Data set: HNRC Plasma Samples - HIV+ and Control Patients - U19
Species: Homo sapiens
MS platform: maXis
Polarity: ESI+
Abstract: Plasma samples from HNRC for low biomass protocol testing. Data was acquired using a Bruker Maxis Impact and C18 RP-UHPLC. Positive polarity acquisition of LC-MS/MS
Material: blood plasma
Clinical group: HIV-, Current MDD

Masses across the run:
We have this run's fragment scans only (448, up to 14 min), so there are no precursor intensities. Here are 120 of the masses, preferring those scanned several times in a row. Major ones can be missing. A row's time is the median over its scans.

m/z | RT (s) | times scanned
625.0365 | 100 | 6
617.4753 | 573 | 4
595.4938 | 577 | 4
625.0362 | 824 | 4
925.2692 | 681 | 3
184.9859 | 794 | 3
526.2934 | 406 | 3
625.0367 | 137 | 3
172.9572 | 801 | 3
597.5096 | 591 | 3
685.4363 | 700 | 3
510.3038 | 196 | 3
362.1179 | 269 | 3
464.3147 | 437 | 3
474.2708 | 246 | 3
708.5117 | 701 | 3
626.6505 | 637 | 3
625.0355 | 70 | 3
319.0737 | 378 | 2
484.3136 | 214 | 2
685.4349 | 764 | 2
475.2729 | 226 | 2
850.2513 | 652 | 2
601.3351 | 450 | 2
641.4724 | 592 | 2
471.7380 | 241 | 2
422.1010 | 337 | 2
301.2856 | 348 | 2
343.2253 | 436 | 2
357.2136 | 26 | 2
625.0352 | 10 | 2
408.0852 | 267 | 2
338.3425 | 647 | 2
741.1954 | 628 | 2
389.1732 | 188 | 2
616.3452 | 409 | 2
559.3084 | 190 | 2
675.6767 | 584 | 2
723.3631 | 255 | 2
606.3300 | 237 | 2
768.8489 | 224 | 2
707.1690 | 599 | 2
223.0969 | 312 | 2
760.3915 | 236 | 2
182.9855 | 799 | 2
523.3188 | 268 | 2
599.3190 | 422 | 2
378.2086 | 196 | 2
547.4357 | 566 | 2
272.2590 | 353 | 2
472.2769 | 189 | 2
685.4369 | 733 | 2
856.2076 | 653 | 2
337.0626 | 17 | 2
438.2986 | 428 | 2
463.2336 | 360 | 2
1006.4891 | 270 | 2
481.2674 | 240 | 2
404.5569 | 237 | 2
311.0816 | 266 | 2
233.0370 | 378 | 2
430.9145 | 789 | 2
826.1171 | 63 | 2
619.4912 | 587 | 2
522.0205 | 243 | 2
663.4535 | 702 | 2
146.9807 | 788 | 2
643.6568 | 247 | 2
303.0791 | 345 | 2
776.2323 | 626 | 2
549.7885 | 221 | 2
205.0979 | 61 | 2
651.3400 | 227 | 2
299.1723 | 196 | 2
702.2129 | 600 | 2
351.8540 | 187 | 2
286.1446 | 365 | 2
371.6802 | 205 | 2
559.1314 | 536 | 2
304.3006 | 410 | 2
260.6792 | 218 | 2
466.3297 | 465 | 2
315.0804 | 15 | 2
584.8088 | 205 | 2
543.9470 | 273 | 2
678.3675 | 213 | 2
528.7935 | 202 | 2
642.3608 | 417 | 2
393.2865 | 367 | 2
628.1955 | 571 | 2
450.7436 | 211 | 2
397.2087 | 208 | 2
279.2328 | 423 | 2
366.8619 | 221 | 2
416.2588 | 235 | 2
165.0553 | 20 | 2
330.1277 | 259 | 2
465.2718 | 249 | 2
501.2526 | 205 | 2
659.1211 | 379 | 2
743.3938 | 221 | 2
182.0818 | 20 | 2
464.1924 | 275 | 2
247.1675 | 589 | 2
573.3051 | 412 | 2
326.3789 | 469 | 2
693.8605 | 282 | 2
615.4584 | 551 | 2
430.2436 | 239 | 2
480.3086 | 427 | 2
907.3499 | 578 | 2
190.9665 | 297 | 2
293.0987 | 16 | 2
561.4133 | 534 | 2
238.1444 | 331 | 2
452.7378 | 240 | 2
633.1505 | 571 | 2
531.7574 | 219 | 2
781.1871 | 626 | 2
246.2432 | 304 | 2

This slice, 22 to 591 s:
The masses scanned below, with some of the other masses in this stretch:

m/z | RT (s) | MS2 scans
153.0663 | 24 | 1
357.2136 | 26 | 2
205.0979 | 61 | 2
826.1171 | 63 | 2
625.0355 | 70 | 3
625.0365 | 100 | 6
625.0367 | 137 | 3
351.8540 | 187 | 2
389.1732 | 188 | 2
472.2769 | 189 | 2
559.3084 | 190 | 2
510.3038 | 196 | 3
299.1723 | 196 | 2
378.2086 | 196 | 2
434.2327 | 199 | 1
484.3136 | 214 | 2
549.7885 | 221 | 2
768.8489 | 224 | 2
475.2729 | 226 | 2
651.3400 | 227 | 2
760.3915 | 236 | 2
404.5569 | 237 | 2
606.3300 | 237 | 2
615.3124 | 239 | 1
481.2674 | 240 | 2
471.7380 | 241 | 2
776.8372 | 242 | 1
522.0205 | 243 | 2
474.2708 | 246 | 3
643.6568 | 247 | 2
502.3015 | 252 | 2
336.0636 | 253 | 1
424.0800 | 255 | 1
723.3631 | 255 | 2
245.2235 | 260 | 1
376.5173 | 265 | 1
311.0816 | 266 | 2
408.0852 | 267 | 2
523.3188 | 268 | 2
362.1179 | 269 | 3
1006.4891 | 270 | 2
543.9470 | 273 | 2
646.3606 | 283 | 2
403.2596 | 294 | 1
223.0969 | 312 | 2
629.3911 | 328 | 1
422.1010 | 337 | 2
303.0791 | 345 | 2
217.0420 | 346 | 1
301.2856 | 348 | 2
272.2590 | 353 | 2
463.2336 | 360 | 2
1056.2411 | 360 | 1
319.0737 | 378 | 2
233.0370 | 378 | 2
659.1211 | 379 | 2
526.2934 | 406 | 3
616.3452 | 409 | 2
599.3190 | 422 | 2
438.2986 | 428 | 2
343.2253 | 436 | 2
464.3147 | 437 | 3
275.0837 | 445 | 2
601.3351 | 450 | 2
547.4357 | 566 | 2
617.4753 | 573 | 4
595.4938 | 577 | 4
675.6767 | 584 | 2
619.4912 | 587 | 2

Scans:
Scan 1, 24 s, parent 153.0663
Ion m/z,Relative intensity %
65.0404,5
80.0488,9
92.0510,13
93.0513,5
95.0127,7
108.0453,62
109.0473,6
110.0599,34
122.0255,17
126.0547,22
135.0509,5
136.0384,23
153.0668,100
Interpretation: Likely N1-Methyl-2-pyridone-5-carboxamide, Cn1cc(C(N)=O)ccc1=O (C7H8N2O2, [M+H]+). This scan alone may not settle the call.
Annotated peaks:
- 153.0668 = precursor
- 126.0547 = C6H8NO2+ loss of HCN
- 110.0599 = C6H8NO+ loss of HNCO
- 108.0453 = C6H6NO+ loss of CH3NO
- 95.0127 = C5H3O2+ loss of C2H6N2
Chance of each structure for C7H8N2O2 [M+H]+:
- N1-Methyl-2-pyridone-5-carboxamide, Cn1cc(C(N)=O)ccc1=O: 0.88
- not listed: 0.12

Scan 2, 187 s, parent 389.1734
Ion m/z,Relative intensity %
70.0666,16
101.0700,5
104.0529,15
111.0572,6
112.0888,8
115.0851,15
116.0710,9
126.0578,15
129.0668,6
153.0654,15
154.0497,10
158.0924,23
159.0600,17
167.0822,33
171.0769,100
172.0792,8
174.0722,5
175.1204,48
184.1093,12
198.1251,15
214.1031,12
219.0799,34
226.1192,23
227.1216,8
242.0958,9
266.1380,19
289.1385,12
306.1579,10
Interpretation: Fragments with one fitting formula: 171.0769 C7H11N2O3+, 158.0924 C6H12N3O2+, 116.0710 C5H10NO2+.

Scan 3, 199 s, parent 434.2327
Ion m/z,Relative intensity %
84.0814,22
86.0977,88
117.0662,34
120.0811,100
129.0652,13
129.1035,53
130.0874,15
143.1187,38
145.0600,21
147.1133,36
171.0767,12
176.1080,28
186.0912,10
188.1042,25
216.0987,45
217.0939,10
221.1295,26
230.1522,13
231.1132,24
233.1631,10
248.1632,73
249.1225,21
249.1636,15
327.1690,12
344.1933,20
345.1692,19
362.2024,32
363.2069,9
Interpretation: Fragments with one fitting formula: 171.0767 C7H11N2O3+, 147.1133 C6H15N2O2+, 143.1187 C7H15N2O+, 130.0874 C6H12NO2+, 129.1035 C6H13N2O+, 120.0811 C8H10N+, 117.0662 C4H9N2O2+, 86.0977 C5H12N+, 84.0814 C5H10N+.

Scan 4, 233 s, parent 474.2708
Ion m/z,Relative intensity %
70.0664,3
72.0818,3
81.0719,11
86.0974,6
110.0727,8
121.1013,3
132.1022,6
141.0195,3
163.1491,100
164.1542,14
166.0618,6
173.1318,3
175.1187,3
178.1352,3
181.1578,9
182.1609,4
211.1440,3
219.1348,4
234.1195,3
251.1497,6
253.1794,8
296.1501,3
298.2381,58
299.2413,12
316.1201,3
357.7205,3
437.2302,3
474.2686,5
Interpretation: Neutral losses: C6H8O6 to 298.2381. Fragments with one fitting formula: 163.1491 C12H19+, 86.0974 C5H12N+.

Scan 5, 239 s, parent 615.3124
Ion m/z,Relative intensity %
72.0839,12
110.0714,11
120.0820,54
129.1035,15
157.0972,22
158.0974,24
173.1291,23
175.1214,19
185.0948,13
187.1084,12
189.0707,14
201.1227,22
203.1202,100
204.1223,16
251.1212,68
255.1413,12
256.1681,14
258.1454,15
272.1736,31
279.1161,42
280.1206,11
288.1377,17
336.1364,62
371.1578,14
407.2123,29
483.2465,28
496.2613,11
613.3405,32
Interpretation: Fragments with one fitting formula: 158.0974 C11H12N+, 129.1035 C6H13N2O+, 120.0820 C8H10N+, 110.0714 C5H8N3+.

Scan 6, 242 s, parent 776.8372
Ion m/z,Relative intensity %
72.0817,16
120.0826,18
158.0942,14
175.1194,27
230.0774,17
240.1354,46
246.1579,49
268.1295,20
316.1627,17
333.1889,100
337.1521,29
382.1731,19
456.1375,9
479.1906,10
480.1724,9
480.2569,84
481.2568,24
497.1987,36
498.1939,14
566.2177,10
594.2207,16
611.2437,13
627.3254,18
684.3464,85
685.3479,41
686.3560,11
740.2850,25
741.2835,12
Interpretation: Fragments with one fitting formula: 72.0817 C4H10N+.

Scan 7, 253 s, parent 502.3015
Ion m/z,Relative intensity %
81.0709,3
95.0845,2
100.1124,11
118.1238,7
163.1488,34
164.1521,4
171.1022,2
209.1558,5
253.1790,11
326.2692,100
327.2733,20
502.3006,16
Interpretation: Neutral losses: C6H8O6 to 326.2692. Fragments with one fitting formula: 163.1488 C12H19+, 118.1238 C6H16NO+, 100.1124 C6H14N+.

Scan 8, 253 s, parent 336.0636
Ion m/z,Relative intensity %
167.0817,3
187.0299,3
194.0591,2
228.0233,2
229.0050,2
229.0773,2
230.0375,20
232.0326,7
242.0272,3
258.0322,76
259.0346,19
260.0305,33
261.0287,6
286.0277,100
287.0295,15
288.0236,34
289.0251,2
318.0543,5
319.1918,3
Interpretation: [M+H]+ of C16H14ClNO5; best candidate, uncertain: COC(=O)c1c(C)nc(CO)c(C(=O)O)c1-c1ccccc1Cl. Likely class: Benzene and substituted derivatives.
Annotated peaks:
- 318.0543 = C16H13ClNO4+ loss of H2O
- 286.0277 = C15H9ClNO3+
- 258.0322 = C14H9ClNO2+ loss of C2H6O3
- 230.0375 = C13H9ClNO+ loss of C3H6O4
Chance of each structure for C16H14ClNO5 [M+H]+:
- COC(=O)c1c(C)nc(CO)c(C(=O)O)c1-c1ccccc1Cl: 0.52
- COC(=O)c1c(CO)nc(C)c(C(=O)O)c1-c1ccccc1Cl (in silico): 0.06
- not listed: 0.42

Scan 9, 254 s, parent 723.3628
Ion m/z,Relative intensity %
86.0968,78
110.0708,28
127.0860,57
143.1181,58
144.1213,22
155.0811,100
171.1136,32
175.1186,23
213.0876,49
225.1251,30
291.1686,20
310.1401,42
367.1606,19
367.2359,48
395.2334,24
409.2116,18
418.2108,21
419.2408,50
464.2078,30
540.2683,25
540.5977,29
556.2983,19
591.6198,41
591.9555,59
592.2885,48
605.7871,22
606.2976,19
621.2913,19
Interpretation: Fragments with one fitting formula: 86.0968 C5H12N+.

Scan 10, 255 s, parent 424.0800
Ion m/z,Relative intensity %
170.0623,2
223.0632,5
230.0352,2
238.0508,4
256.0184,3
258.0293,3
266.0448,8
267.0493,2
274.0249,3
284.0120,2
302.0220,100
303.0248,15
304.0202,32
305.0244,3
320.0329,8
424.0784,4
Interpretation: [M+H]+ of C19H18ClNO8; a weak lead is CCOC(=O)c1c(COCC(=O)O)nc(CO)c(C(=O)O)c1-c1ccccc1Cl or something close to it.
Annotated peaks:
- 424.0784 = precursor
- 320.0329 = C15H11ClNO5+ loss of C4H8O3
- 302.0220 = C15H9ClNO4+ loss of C4H10O4
- 266.0448 = C9H13ClNO6+ loss of C10H6O2
Chance of each structure for C19H18ClNO8 [M+H]+:
- CCOC(=O)c1c(COCC(=O)O)nc(CO)c(C(=O)O)c1-c1ccccc1Cl: 0.27
- CCOC(=O)c1c(COCC(=O)O)nc(C)c(C(=O)O)c1-c1c(O)cccc1Cl (in silico): 0.04
- not listed: 0.69

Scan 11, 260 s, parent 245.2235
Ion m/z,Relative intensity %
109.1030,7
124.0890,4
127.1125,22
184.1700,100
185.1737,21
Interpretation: [M+H]+ of C13H28N2O2; best candidate, uncertain: N,N-dimethyl-3-(octanoylamino)propan-1-amine oxide, CCCCCCCC(=O)NCCC[N+](C)(C)[O-].
Annotated peaks:
- 184.1700 = C11H22NO+ loss of C2H7NO
- 127.1125 = C8H15O+ loss of C5H14N2O
Chance of each structure for C13H28N2O2 [M+H]+:
- N,N-dimethyl-3-(octanoylamino)propan-1-amine oxide, CCCCCCCC(=O)NCCC[N+](C)(C)[O-]: 0.51
- not listed: 0.49

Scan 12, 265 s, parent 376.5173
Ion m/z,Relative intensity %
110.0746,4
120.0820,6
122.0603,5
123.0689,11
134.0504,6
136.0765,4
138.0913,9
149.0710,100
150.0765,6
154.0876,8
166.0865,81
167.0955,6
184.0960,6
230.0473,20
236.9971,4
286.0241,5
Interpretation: Fragments with one fitting formula: 154.0876 C8H12NO2+, 120.0820 C8H10N+.

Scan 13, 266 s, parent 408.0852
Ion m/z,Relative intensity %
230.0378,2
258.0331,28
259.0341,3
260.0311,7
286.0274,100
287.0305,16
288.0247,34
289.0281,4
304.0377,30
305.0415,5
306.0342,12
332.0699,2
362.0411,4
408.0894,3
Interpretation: [M+H]+ of C19H18ClNO7; best candidate, uncertain: CCOC(=O)c1c(COCC(=O)O)nc(C)c(C(=O)O)c1-c1ccccc1Cl. Likely class: Benzene and substituted derivatives.
Annotated peaks:
- 408.0894 = precursor
- 306.0342 = C18H9ClNO2+
- 304.0377 = C15H11ClNO4+ loss of C4H8O3
- 286.0274 = C15H9ClNO3+ loss of C4H10O4
- 258.0331 = C14H9ClNO2+ loss of C5H10O5
Chance of each structure for C19H18ClNO7 [M+H]+:
- CCOC(=O)c1c(COCC(=O)O)nc(C)c(C(=O)O)c1-c1ccccc1Cl: 0.50
- not listed: 0.50

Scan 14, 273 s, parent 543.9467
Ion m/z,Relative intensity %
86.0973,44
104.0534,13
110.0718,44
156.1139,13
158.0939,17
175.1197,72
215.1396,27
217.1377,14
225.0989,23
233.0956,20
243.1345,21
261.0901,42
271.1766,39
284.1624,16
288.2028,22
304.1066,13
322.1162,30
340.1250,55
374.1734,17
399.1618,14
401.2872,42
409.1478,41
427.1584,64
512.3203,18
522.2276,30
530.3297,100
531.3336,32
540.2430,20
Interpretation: Fragments with one fitting formula: 86.0973 C5H12N+.

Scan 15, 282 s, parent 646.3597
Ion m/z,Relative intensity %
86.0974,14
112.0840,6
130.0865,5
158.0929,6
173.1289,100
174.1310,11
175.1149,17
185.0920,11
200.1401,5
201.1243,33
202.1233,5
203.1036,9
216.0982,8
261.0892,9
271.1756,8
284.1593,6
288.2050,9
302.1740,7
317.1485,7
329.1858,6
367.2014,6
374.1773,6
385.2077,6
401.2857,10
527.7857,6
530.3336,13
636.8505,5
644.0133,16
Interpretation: Fragments with one fitting formula: 158.0929 C6H12N3O2+, 86.0974 C5H12N+.

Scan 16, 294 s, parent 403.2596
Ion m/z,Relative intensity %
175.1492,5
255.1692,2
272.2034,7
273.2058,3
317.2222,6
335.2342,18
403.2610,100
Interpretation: Likely Mandelicacidbenzylester, CC(C)(NC(=O)C1CCC2C3CCC4NC(=O)C=CC4(C)C3CCC12C)C(=O)O (C23H34N2O4, [M+H]+).
Annotated peaks:
- 403.2610 = precursor
- 335.2342 = C19H31N2O3+ loss of C4H4O
- 317.2222 = C19H29N2O2+ (*NC(=O)C1CCC2C3CCC4NC(=O)C=CC4(C)C3CCC12C)
- 272.2034 = C18H26NO+ (*C1CCC2C3CCC4NC(=O)C=CC4(C)C3CCC12C)
- 175.1492 = C13H19+
Chance of each structure for C23H34N2O4 [M+H]+:
- Mandelicacidbenzylester, CC(C)(NC(=O)C1CCC2C3CCC4NC(=O)C=CC4(C)C3CCC12C)C(=O)O: 0.75
- not listed: 0.25

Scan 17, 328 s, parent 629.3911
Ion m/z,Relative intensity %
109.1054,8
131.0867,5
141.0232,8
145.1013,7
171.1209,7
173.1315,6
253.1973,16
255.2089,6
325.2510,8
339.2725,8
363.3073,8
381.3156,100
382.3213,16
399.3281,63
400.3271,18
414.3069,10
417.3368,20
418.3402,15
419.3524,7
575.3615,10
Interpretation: Ion formula probably C33H57O11+. This spectrum alone may not be enough to confirm it.

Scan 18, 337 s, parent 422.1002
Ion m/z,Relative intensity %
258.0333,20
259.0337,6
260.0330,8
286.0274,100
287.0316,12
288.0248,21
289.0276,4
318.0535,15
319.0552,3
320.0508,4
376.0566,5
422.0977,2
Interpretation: Likely O-Des[2-aminoethyl]-O-carboxymethyl dehydroamlodipine, CCOC(=O)c1c(COCC(=O)O)nc(C)c(C(=O)OC)c1-c1ccccc1Cl (C20H20ClNO7, [M+H]+).
Annotated peaks:
- 422.0977 = precursor
- 318.0535 = C16H13ClNO4+ loss of C4H8O3
- 286.0274 = C15H9ClNO3+ loss of C5H12O4
- 260.0330 = C10H11ClNO5+ loss of C10H10O2
- 258.0333 = C14H9ClNO2+ loss of C6H12O5
Chance of each structure for C20H20ClNO7 [M+H]+:
- O-Des[2-aminoethyl]-O-carboxymethyl dehydroamlodipine, CCOC(=O)c1c(COCC(=O)O)nc(C)c(C(=O)OC)c1-c1ccccc1Cl: 0.88
- not listed: 0.12

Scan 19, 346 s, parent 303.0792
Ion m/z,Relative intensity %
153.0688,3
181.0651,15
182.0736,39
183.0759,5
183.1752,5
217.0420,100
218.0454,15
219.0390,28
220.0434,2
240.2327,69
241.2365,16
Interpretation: Ion formula probably C17H16ClO3+.
Annotated peaks:
- 217.0420 = C13H10ClO+ loss of C4H6O2
- 182.0736 = C13H10O+•
- 181.0651 = C13H9O+ loss of C4H7ClO2

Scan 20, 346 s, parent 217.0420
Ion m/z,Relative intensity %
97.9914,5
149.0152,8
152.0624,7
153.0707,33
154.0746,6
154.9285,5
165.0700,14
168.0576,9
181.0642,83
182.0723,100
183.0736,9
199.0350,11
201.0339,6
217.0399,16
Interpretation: Ion formula probably C13H10ClO+. This spectrum alone may not be enough to confirm it.

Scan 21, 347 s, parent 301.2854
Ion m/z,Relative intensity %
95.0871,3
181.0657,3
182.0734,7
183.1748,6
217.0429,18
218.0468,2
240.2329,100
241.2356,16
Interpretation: Ion formula probably C17H37N2O2+. This spectrum alone may not be enough to confirm it.
Annotated peaks:
- 240.2329 = C15H30NO+ loss of C2H7NO
- 183.1748 = C12H23O+ loss of C5H14N2O
Chance of each structure for C17H36N2O2 [M+H]+:
- lauramidopropyl dimethylamine oxide, CCCCCCCCCCCC(=O)NCCC[N+](C)(C)[O-]: 0.20
- not listed: 0.80

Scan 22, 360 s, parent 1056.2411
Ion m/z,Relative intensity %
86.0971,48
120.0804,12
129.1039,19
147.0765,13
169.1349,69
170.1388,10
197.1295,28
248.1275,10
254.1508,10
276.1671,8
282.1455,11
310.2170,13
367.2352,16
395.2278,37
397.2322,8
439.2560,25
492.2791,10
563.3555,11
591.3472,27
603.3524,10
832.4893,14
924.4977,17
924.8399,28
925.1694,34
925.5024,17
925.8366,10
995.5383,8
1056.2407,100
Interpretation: Fragments with one fitting formula: 169.1349 C9H17N2O+, 147.0765 C5H11N2O3+, 86.0971 C5H12N+.

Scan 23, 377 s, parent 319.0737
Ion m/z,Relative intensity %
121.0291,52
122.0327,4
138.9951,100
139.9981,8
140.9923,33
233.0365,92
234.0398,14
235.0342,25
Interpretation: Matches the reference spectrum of Fenofibric acid. Formula C17H15ClO4, ion [M+H]+, structure CC(C)(Oc1ccc(C(=O)c2ccc(Cl)cc2)cc1)C(=O)O. Regioisomers cannot be ruled out by MS2.
Annotated peaks:
- 233.0365 = C13H10ClO2+ (*Oc1ccc(C(=O)c2ccc(Cl)cc2)cc1)
- 138.9951 = C7H4ClO+ (*C(=O)c1ccc(Cl)cc1)
- 121.0291 = C7H5O2+ loss of C10H11ClO2

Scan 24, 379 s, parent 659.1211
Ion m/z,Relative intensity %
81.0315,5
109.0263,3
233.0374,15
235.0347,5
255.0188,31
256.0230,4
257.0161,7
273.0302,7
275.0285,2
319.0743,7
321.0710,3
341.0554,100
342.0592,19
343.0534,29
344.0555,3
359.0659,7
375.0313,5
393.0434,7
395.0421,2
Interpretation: Appears at about the same time as scan 23, and the two masses fit one molecule, C17H15ClO4, as [M+H]+ there and [2M+Na]+ here. The ion is then C34H30Cl2NaO8+.

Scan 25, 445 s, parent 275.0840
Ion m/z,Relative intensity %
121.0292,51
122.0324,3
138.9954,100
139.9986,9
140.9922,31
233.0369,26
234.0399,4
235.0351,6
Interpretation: [M+H]+ of C16H15ClO2; best candidate, uncertain: (4-chlorophenyl)-(4-propan-2-yloxyphenyl)methanone, CC(C)Oc1ccc(C(=O)c2ccc(Cl)cc2)cc1. Likely class: Benzene and substituted derivatives.
Annotated peaks:
- 233.0369 = C13H10ClO2+ loss of C3H6
- 138.9954 = C7H4ClO+ loss of C9H12O
- 121.0292 = C7H5O2+ loss of C9H11Cl
Chance of each structure for C16H15ClO2 [M+H]+:
- (4-chlorophenyl)-(4-propan-2-yloxyphenyl)methanone, CC(C)Oc1ccc(C(=O)c2ccc(Cl)cc2)cc1: 0.55
- (3-chlorophenyl)-(4-propan-2-yloxyphenyl)methanone, CC(C)Oc1ccc(C(=O)c2cccc(Cl)c2)cc1: 0.15
- (2-chlorophenyl)-(4-propan-2-yloxyphenyl)methanone, CC(C)Oc1ccc(C(=O)c2ccccc2Cl)cc1: 0.12
- not listed: 0.18

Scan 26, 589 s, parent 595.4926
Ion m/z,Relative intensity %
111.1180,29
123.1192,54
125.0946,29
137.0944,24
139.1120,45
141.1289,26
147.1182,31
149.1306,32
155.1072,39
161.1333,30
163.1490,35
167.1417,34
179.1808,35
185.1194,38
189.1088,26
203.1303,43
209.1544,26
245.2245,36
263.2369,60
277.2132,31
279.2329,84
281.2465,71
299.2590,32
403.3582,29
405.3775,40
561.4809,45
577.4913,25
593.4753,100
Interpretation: Ion formula probably C36H67O6+. This scan alone may not settle the call.

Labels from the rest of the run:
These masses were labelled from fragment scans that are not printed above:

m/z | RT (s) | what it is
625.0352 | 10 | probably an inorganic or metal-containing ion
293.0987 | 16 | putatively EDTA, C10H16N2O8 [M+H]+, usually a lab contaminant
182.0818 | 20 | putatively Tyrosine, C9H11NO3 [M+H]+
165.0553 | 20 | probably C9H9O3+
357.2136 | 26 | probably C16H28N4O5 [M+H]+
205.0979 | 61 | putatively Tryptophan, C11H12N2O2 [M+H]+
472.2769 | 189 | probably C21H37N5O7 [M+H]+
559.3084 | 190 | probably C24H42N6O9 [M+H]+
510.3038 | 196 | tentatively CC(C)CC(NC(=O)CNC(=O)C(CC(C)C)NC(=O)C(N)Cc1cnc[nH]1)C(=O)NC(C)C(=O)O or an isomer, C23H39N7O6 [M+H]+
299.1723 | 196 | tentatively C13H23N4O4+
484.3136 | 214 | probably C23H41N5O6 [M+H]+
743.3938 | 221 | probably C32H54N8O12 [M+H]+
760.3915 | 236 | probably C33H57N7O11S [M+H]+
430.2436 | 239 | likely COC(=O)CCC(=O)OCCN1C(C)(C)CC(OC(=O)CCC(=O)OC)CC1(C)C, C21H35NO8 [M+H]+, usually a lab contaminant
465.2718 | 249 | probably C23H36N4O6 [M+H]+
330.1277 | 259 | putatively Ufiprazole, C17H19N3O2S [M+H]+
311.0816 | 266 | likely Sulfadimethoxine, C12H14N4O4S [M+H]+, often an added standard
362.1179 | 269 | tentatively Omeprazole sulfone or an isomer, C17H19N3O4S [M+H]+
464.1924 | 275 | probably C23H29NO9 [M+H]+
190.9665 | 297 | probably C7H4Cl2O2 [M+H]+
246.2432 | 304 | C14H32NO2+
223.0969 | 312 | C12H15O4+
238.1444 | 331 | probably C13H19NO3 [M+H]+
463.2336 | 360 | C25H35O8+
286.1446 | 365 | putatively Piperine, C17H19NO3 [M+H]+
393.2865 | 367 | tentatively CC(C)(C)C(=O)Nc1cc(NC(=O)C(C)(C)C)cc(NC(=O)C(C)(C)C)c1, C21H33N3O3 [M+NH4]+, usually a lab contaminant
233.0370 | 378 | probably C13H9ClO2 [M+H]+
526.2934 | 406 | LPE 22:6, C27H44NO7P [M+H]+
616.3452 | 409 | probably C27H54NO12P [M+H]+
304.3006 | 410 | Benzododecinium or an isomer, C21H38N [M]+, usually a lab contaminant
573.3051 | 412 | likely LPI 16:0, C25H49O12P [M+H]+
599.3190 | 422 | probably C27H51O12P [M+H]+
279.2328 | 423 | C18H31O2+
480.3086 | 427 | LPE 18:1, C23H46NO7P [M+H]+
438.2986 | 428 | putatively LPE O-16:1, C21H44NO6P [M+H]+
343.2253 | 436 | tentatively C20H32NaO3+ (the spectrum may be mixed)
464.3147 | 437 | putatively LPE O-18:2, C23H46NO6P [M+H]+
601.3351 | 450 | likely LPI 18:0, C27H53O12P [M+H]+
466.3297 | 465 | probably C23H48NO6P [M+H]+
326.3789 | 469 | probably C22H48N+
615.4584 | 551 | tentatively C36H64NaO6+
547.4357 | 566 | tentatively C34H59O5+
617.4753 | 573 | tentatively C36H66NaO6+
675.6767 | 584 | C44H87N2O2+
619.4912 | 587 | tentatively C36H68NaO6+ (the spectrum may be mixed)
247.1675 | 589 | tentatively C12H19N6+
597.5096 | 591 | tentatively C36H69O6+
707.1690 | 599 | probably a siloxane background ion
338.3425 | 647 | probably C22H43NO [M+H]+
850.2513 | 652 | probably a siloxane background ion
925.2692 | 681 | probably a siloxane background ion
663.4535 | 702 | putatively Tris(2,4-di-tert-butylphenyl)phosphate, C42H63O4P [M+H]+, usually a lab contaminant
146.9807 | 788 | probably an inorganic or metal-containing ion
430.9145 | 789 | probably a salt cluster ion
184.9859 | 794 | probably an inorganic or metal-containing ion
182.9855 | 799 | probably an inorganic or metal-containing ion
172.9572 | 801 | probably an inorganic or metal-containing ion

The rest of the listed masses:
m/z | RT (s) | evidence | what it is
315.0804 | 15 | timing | probably [M+Na]+ of the molecule that gives 293.0987 (putatively EDTA), usually a lab contaminant
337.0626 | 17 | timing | probably [M+2Na-H]+ of the molecule that gives 293.0987 (putatively EDTA), usually a lab contaminant
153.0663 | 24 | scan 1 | likely N1-Methyl-2-pyridone-5-carboxamide, C7H8N2O2 [M+H]+
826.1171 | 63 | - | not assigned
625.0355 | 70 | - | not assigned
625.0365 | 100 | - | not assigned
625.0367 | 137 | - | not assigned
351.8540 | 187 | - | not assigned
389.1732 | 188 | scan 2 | not assigned
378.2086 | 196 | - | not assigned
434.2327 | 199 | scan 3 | not assigned
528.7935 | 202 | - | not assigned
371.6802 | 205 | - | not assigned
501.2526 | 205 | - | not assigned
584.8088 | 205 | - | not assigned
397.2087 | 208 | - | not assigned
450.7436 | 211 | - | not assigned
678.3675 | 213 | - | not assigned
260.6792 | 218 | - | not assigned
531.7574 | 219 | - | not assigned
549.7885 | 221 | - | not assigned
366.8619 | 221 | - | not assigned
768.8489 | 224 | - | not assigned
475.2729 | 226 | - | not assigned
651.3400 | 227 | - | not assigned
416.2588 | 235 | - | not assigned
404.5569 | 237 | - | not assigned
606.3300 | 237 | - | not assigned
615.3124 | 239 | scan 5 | not assigned
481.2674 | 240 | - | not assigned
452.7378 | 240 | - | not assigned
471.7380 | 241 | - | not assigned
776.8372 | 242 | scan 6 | not assigned
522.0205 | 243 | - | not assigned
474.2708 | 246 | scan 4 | not assigned
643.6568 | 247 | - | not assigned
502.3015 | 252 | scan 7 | not assigned
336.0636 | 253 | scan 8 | tentatively COC(=O)c1c(C)nc(CO)c(C(=O)O)c1-c1ccccc1Cl, C16H14ClNO5 [M+H]+
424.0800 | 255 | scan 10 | tentatively CCOC(=O)c1c(COCC(=O)O)nc(CO)c(C(=O)O)c1-c1ccccc1Cl or an isomer, C19H18ClNO8 [M+H]+
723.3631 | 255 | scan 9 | not assigned
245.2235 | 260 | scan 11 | tentatively N,N-dimethyl-3-(octanoylamino)propan-1-amine oxide, C13H28N2O2 [M+H]+, usually a lab contaminant
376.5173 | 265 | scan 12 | not assigned
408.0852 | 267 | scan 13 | tentatively CCOC(=O)c1c(COCC(=O)O)nc(C)c(C(=O)O)c1-c1ccccc1Cl, C19H18ClNO7 [M+H]+
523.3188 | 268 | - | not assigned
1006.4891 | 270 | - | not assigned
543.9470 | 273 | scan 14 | not assigned
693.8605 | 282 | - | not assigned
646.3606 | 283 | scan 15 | not assigned
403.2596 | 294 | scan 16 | likely Mandelicacidbenzylester, C23H34N2O4 [M+H]+
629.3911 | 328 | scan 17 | tentatively C33H57O11+
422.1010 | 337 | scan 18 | likely O-Des[2-aminoethyl]-O-carboxymethyl dehydroamlodipine, C20H20ClNO7 [M+H]+
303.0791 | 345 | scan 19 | tentatively C17H16ClO3+
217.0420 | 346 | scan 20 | tentatively C13H10ClO+
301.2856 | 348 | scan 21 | tentatively C17H37N2O2+
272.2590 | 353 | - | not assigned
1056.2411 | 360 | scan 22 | not assigned
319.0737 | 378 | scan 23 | putatively Fenofibric acid, C17H15ClO4 [M+H]+
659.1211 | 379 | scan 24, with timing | probably [2M+Na]+ of the molecule that gives 319.0737 (putatively Fenofibric acid)
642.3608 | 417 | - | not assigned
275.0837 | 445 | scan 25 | tentatively (4-chlorophenyl)-(4-propan-2-yloxyphenyl)methanone, C16H15ClO2 [M+H]+
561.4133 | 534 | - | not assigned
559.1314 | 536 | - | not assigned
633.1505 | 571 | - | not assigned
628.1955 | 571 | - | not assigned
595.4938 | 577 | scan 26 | tentatively C36H67O6+
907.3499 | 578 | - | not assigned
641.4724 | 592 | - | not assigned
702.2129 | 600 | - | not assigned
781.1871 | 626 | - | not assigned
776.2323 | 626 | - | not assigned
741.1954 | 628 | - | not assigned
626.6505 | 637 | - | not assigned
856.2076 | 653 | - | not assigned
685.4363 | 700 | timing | probably [M+Na]+ of the molecule that gives 663.4535 (putatively Tris(2,4-di-tert-butylphenyl)phosphate), usually a lab contaminant
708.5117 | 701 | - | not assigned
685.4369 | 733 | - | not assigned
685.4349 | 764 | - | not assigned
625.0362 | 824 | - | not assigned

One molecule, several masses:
- At 16 s, 3 masses probably come from one molecule, putatively EDTA (C10H16N2O8), usually a lab contaminant: 293.0987 [M+H]+, 315.0804 [M+Na]+ and 337.0626 [M+2Na-H]+.
- At 378 s, 2 masses probably come from one molecule, putatively Fenofibric acid (C17H15ClO4): 319.0737 [M+H]+ and 659.1211 [2M+Na]+.
- At 702 s, 2 masses probably come from one molecule, putatively Tris(2,4-di-tert-butylphenyl)phosphate (C42H63O4P), usually a lab contaminant: 663.4535 [M+H]+ and 685.4363 [M+Na]+.